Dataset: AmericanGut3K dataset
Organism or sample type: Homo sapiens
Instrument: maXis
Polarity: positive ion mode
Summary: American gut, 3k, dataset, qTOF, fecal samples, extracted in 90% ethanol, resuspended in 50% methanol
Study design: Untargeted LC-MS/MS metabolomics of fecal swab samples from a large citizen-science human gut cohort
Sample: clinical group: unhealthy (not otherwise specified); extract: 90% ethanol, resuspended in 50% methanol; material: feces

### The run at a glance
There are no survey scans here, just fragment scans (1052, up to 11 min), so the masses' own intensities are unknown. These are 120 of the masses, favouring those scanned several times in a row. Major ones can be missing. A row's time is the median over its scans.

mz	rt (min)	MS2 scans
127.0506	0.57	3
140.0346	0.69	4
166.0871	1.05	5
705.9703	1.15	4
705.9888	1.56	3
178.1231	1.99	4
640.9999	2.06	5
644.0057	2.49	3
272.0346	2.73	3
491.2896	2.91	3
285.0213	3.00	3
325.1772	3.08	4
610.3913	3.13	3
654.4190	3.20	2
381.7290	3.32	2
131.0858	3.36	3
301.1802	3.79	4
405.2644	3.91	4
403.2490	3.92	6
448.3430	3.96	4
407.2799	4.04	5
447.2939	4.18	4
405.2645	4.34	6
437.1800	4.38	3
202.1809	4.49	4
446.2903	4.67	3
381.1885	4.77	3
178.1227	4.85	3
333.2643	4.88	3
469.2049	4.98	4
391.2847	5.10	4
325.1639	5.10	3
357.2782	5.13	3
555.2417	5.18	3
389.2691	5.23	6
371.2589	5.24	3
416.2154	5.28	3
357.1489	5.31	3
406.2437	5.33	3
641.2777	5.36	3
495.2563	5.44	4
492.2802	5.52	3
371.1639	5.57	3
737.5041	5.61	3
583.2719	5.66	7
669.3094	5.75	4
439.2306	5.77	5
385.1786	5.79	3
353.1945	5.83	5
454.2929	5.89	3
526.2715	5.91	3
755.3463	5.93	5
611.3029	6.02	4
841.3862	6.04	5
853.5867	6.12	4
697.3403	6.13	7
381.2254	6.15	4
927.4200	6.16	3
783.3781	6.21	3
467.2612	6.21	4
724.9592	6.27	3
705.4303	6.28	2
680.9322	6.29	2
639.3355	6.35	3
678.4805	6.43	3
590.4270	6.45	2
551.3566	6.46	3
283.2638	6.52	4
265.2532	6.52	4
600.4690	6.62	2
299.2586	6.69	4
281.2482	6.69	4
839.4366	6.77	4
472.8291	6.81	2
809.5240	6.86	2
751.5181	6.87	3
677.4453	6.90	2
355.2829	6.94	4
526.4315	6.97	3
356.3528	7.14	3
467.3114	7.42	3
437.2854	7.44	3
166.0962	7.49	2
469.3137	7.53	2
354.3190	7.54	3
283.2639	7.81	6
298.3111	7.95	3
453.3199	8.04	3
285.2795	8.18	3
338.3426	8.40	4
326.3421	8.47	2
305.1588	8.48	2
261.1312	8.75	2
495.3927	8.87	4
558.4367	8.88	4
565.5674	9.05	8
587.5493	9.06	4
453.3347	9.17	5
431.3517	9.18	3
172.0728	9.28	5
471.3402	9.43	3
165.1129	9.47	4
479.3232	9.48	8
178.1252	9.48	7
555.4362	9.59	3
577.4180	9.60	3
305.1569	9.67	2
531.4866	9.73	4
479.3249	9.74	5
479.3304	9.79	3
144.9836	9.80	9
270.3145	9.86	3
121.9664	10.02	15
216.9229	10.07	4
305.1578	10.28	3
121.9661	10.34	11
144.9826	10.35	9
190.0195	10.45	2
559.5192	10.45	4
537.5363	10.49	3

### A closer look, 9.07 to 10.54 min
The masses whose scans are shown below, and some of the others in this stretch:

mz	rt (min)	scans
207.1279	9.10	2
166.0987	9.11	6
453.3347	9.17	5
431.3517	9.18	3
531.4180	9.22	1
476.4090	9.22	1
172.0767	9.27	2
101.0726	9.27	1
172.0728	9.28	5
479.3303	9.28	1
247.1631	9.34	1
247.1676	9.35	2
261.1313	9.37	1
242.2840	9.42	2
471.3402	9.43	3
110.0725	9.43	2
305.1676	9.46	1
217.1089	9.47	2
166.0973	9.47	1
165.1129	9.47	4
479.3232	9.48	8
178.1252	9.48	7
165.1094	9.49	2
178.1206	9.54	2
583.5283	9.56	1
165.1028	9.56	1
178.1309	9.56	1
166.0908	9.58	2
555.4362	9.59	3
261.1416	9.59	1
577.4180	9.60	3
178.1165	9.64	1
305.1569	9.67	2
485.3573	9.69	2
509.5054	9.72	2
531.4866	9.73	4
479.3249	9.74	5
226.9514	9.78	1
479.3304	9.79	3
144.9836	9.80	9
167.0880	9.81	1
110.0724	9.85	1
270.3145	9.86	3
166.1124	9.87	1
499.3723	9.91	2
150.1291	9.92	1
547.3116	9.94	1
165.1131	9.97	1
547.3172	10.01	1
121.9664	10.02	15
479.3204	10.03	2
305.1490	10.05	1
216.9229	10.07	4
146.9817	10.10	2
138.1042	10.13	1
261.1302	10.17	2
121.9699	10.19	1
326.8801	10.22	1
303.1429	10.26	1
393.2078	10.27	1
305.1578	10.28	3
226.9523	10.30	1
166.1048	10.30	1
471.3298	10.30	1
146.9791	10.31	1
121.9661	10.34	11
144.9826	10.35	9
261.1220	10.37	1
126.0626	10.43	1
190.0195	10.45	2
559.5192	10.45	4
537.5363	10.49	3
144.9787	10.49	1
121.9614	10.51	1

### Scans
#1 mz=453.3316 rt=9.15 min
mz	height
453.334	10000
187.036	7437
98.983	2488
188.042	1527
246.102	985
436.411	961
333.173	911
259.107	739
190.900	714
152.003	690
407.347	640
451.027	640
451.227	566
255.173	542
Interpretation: Best ion formula, uncertain: C23H50O6P+. A better scan would help confirm this.
Peak formulas, by exact mass:
453.334: C23H50O6P+ (precursor)
187.036: C4H12O6P+
98.983: H4O4P+
Structure candidates for C23H49O6P [M+H]+, most likely first:
2,3-dihydroxypropyl icosyl hydrogen phosphate, CCCCCCCCCCCCCCCCCCCCOP(=O)(O)OCC(O)CO, p=8%
CC(C)(CCCCCO)CCCCOCCCCC(C)(C)CCCCOP(=O)(O)O, p=3%
not listed, p=89%

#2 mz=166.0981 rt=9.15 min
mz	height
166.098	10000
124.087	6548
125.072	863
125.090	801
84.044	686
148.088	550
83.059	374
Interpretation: C8H12N3O+; most likely C8H11N3O as [M+H]+. No structure assigned. A better scan would help confirm this.
Peak formulas, by exact mass:
166.098: C8H12N3O+ (precursor)
124.087: C6H10N3+ loss of C2H2O
84.044: C4H6NO+ loss of C4H6N2

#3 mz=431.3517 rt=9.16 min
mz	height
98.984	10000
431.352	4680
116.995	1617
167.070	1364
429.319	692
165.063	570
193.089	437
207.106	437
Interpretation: Best ion formula, uncertain: C28H47O3+. A better scan would help confirm this. Some main peaks are unassigned, so the spectrum may be mixed.

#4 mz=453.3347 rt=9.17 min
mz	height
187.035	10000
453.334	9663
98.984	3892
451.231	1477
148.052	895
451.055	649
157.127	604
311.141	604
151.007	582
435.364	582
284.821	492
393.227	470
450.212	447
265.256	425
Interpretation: Ion formula C30H45O3+; adduct and structure open. A better scan would help confirm this. Some main peaks are unassigned, so the spectrum may be mixed.

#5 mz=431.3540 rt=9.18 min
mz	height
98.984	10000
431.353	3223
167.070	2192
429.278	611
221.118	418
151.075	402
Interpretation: Best ion formula, uncertain: C28H47O3+. A better scan would help confirm this. Some main peaks are unassigned, so the spectrum may be mixed.

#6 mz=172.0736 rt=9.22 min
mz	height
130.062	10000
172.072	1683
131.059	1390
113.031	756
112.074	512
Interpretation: C6H10N3O3+; most likely C6H9N3O3 as [M+H]+. No structure assigned.
Peak formulas, by exact mass:
172.072: C6H10N3O3+ (precursor)
130.062: C4H8N3O2+ loss of C2H2O

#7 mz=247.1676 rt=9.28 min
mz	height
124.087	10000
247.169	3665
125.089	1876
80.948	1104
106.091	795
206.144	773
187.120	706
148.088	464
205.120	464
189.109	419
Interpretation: Best ion formula, uncertain: C12H19N6+. A better scan would help confirm this.
Peak formulas, by exact mass:
247.169: C12H19N6+ (precursor)
205.120: C9H13N6+ loss of C3H6
124.087: C6H10N3+

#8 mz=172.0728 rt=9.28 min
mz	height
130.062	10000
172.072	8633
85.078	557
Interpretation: Best ion formula, uncertain: C9H11NNaO+.
Peak formulas, by exact mass:
172.072: C9H11NNaO+ (precursor)
130.062: C7H9NNa+ loss of C2H2O

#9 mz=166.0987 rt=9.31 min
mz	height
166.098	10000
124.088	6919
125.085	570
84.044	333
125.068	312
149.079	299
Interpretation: Ranked ion formulas (unconfirmed): C6H17NO2P+, score 0.09. Neutral losses: C2H2O to 124.088.

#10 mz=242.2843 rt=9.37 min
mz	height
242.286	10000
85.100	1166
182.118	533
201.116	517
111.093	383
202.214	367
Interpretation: Ion formula C16H36N+; adduct and structure open.

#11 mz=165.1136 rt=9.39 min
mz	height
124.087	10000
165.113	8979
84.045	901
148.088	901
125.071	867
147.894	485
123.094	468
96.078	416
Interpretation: Ion formula C8H13N4+; adduct and structure open. A better scan would help confirm this.
Peak formulas, by exact mass:
165.113: C8H13N4+ (precursor)
124.087: C6H10N3+ loss of C2H3N

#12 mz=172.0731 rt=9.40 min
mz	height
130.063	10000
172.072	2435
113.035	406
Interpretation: Best ion formula, uncertain: C9H11NNaO+. A better scan would help confirm this.
Peak formulas, by exact mass:
172.072: C9H11NNaO+ (precursor)
130.063: C7H9NNa+ loss of C2H2O

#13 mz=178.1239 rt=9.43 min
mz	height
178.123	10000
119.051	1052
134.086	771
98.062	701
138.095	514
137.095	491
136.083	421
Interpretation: Best ion formula, uncertain: C11H16NO+. A better scan would help confirm this.

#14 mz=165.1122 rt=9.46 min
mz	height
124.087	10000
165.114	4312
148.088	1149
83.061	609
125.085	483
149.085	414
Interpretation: Best ion formula, uncertain: C8H13N4+. This spectrum alone may not be enough to confirm it.
Peak formulas, by exact mass:
165.114: C8H13N4+ (precursor)
124.087: C6H10N3+ loss of C2H3N
83.061: C4H7N2+ loss of C4H6N2

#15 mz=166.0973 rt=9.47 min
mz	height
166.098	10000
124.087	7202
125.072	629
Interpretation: C8H12N3O+; most likely C8H11N3O as [M+H]+. No structure assigned. A better scan would help confirm this.
Peak formulas, by exact mass:
166.098: C8H12N3O+ (precursor)
124.087: C6H10N3+ loss of C2H2O

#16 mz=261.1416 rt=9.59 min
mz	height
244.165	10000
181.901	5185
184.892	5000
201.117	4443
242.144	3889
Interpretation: C15H21N2S+; most likely C15H20N2S as [M+H]+. No structure assigned.

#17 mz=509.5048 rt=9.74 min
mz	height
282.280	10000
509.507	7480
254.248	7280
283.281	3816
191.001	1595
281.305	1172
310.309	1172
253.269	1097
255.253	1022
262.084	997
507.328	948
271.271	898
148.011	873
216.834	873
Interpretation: [M+H]+ of C32H64N2O2; a weak lead is N-[2-(tetradecanoylamino)ethyl]hexadecanamide, CCCCCCCCCCCCCCCC(=O)NCCNC(=O)CCCCCCCCCCCCC or something close to it. A better scan would help confirm this.
Peak formulas, by exact mass:
509.507: C32H65N2O2+ (precursor)
310.309: C20H40NO+
282.280: C18H36NO+
254.248: C16H32NO+

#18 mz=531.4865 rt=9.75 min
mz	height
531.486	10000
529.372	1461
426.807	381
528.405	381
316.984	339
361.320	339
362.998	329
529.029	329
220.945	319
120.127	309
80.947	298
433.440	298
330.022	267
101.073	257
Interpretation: Appears at about the same time as scan 17, and the two masses fit one molecule, C32H64N2O2, as [M+H]+ there and [M+Na]+ here. The ion is then C32H64N2NaO2+.

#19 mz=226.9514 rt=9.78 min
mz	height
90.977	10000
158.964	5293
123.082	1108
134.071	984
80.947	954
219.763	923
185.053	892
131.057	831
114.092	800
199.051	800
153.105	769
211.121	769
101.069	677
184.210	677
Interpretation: Reads as salt cluster ion.

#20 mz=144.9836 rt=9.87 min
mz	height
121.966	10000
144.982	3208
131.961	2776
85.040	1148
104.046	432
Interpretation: Best ion formula, uncertain: C5H2N2NaS+. A better scan would help confirm this. Some main peaks are unassigned, so the spectrum may be mixed.

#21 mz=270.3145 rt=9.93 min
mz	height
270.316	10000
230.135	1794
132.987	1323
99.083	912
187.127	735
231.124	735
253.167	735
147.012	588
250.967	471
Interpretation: Best ion formula, uncertain: C18H40N+.

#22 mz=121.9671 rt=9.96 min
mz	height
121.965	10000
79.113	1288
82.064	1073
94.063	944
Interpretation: Reads as inorganic or metal-containing ion. A better scan would help confirm this.

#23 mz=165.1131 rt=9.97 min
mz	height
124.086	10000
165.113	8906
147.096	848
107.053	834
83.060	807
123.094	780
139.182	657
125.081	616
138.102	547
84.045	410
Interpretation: Ion formula C8H13N4+; adduct and structure open. A better scan would help confirm this.
Peak formulas, by exact mass:
165.113: C8H13N4+ (precursor)
138.102: C7H12N3+ loss of HCN
125.081: C5H9N4+ loss of C3H4
124.086: C6H10N3+ loss of C2H3N
83.060: C4H7N2+ loss of C4H6N2

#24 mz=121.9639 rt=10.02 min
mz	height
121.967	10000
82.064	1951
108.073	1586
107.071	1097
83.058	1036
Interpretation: Reads as inorganic or metal-containing ion. A better scan would help confirm this.

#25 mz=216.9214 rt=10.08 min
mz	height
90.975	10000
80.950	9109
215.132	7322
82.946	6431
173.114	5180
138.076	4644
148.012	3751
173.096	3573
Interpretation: Best ion formula, uncertain: C5H4Cl3O3+. A better scan would help confirm this.

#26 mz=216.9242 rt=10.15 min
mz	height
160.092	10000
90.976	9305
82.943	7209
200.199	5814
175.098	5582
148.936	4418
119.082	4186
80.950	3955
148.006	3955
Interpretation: Probably not a sample metabolite as such: salt cluster ion, C2O2ClF3Na3+. A better scan would help confirm this.

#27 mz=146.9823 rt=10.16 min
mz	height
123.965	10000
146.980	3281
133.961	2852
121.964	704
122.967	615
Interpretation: Reads as inorganic or metal-containing ion.

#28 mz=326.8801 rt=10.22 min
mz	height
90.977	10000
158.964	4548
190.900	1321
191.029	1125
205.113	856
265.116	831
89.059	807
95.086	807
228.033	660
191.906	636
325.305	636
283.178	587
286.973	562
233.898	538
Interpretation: By mass alone: 95.086 C7H11+, 89.059 C4H9O2+.

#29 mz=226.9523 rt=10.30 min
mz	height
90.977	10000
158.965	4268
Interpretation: Reads as salt cluster ion.

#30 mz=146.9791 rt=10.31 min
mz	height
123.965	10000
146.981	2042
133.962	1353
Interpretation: Reads as inorganic or metal-containing ion.

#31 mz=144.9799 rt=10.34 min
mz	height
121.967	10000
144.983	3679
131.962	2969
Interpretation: Reads as inorganic or metal-containing ion.

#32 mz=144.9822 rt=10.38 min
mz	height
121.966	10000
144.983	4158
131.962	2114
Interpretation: Reads as inorganic or metal-containing ion.

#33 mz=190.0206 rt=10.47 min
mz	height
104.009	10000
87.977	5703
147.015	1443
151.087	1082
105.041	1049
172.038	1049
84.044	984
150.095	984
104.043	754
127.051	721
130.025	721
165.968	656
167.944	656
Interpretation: Neutral losses: HNCO to 147.015.

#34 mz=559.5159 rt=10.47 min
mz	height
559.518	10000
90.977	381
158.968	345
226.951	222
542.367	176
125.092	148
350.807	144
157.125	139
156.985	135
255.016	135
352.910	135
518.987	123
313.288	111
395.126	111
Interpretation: Best ion formula, uncertain: C34H68N2NaO2+. This ion alone may not settle the call.

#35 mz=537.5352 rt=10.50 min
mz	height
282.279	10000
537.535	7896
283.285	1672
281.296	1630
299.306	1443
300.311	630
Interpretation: [M+H]+ of C34H68N2O2; a weak lead is N-[2-(hexadecanoylamino)ethyl]hexadecanamide, CCCCCCCCCCCCCCCC(=O)NCCNC(=O)CCCCCCCCCCCCCCC or something close to it. Likely class: Fatty Acyls.
Peak formulas, by exact mass:
537.535: C34H69N2O2+ (precursor)
299.306: C18H39N2O+
282.279: C18H36NO+
281.296: C18H37N2+

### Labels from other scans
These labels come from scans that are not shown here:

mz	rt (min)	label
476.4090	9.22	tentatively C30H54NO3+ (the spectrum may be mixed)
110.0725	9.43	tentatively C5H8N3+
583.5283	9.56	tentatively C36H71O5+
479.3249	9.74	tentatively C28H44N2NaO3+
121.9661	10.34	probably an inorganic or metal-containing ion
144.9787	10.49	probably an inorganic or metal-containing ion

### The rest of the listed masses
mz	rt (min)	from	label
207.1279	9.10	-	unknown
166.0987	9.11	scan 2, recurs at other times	probably C8H11N3O [M+H]+ (perhaps background, or a peak's tail)
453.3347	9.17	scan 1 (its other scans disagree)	tentatively C23H50O6P+
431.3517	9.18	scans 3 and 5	tentatively C28H47O3+ (the spectrum may be mixed)
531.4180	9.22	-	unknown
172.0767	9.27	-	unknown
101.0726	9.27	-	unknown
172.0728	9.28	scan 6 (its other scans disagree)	probably C6H9N3O3 [M+H]+
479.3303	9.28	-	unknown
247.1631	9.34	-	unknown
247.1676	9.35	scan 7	tentatively C12H19N6+
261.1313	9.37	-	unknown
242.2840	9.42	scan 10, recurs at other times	probably C16H36N+ (perhaps background, or a peak's tail)
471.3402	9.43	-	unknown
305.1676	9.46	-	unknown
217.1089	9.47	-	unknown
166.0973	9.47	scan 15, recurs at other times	probably C8H11N3O [M+H]+ (perhaps background, or a peak's tail)
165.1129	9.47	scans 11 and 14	probably C8H13N4+
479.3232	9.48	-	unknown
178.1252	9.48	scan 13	tentatively C11H16NO+
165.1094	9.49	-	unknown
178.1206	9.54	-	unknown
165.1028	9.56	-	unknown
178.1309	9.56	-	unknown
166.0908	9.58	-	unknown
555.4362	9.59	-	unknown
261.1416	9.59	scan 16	probably C15H20N2S [M+H]+
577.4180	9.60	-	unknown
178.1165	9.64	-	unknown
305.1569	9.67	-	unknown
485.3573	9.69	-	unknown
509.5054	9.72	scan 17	tentatively N-[2-(tetradecanoylamino)ethyl]hexadecanamide or an isomer, C32H64N2O2 [M+H]+, usually a lab contaminant
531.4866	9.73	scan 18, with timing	probably [M+Na]+ of the molecule that gives 509.5054 (C32H64N2O2), usually a lab contaminant
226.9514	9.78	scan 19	probably a salt cluster ion
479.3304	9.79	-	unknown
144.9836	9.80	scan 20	tentatively C5H2N2NaS+ (the spectrum may be mixed)
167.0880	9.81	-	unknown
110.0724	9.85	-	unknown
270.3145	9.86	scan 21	tentatively C18H40N+
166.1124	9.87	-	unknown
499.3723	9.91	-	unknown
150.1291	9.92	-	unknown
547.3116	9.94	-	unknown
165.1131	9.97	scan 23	probably C8H13N4+
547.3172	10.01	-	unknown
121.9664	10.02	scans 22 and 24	probably an inorganic or metal-containing ion
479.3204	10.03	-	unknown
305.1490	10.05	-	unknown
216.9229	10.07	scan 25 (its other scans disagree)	tentatively C5H4Cl3O3+
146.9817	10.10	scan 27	probably an inorganic or metal-containing ion
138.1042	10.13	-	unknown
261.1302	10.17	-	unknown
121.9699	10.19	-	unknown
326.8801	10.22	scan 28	unknown
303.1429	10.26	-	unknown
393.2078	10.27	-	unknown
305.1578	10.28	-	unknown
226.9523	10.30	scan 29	probably a salt cluster ion
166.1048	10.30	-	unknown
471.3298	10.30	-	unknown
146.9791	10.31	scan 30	probably an inorganic or metal-containing ion
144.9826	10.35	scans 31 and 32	probably an inorganic or metal-containing ion
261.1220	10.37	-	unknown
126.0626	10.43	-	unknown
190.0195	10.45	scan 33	unknown
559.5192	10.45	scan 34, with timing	probably [M+Na]+ of the molecule that gives 537.5363 (tentatively N-[2-(hexadecanoylamino)ethyl]hexadecanamide or an isomer), usually a lab contaminant
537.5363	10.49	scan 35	tentatively N-[2-(hexadecanoylamino)ethyl]hexadecanamide or an isomer, C34H68N2O2 [M+H]+, usually a lab contaminant
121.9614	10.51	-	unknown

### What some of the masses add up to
- At 9.72 min, 2 masses probably come from one molecule, tentatively N-[2-(tetradecanoylamino)ethyl]hexadecanamide or an isomer (C32H64N2O2), usually a lab contaminant: 509.5054 [M+H]+ and 531.4866 [M+Na]+.
- At 10.49 min, 2 masses probably come from one molecule, tentatively N-[2-(hexadecanoylamino)ethyl]hexadecanamide or an isomer (C34H68N2O2), usually a lab contaminant: 537.5363 [M+H]+ and 559.5192 [M+Na]+.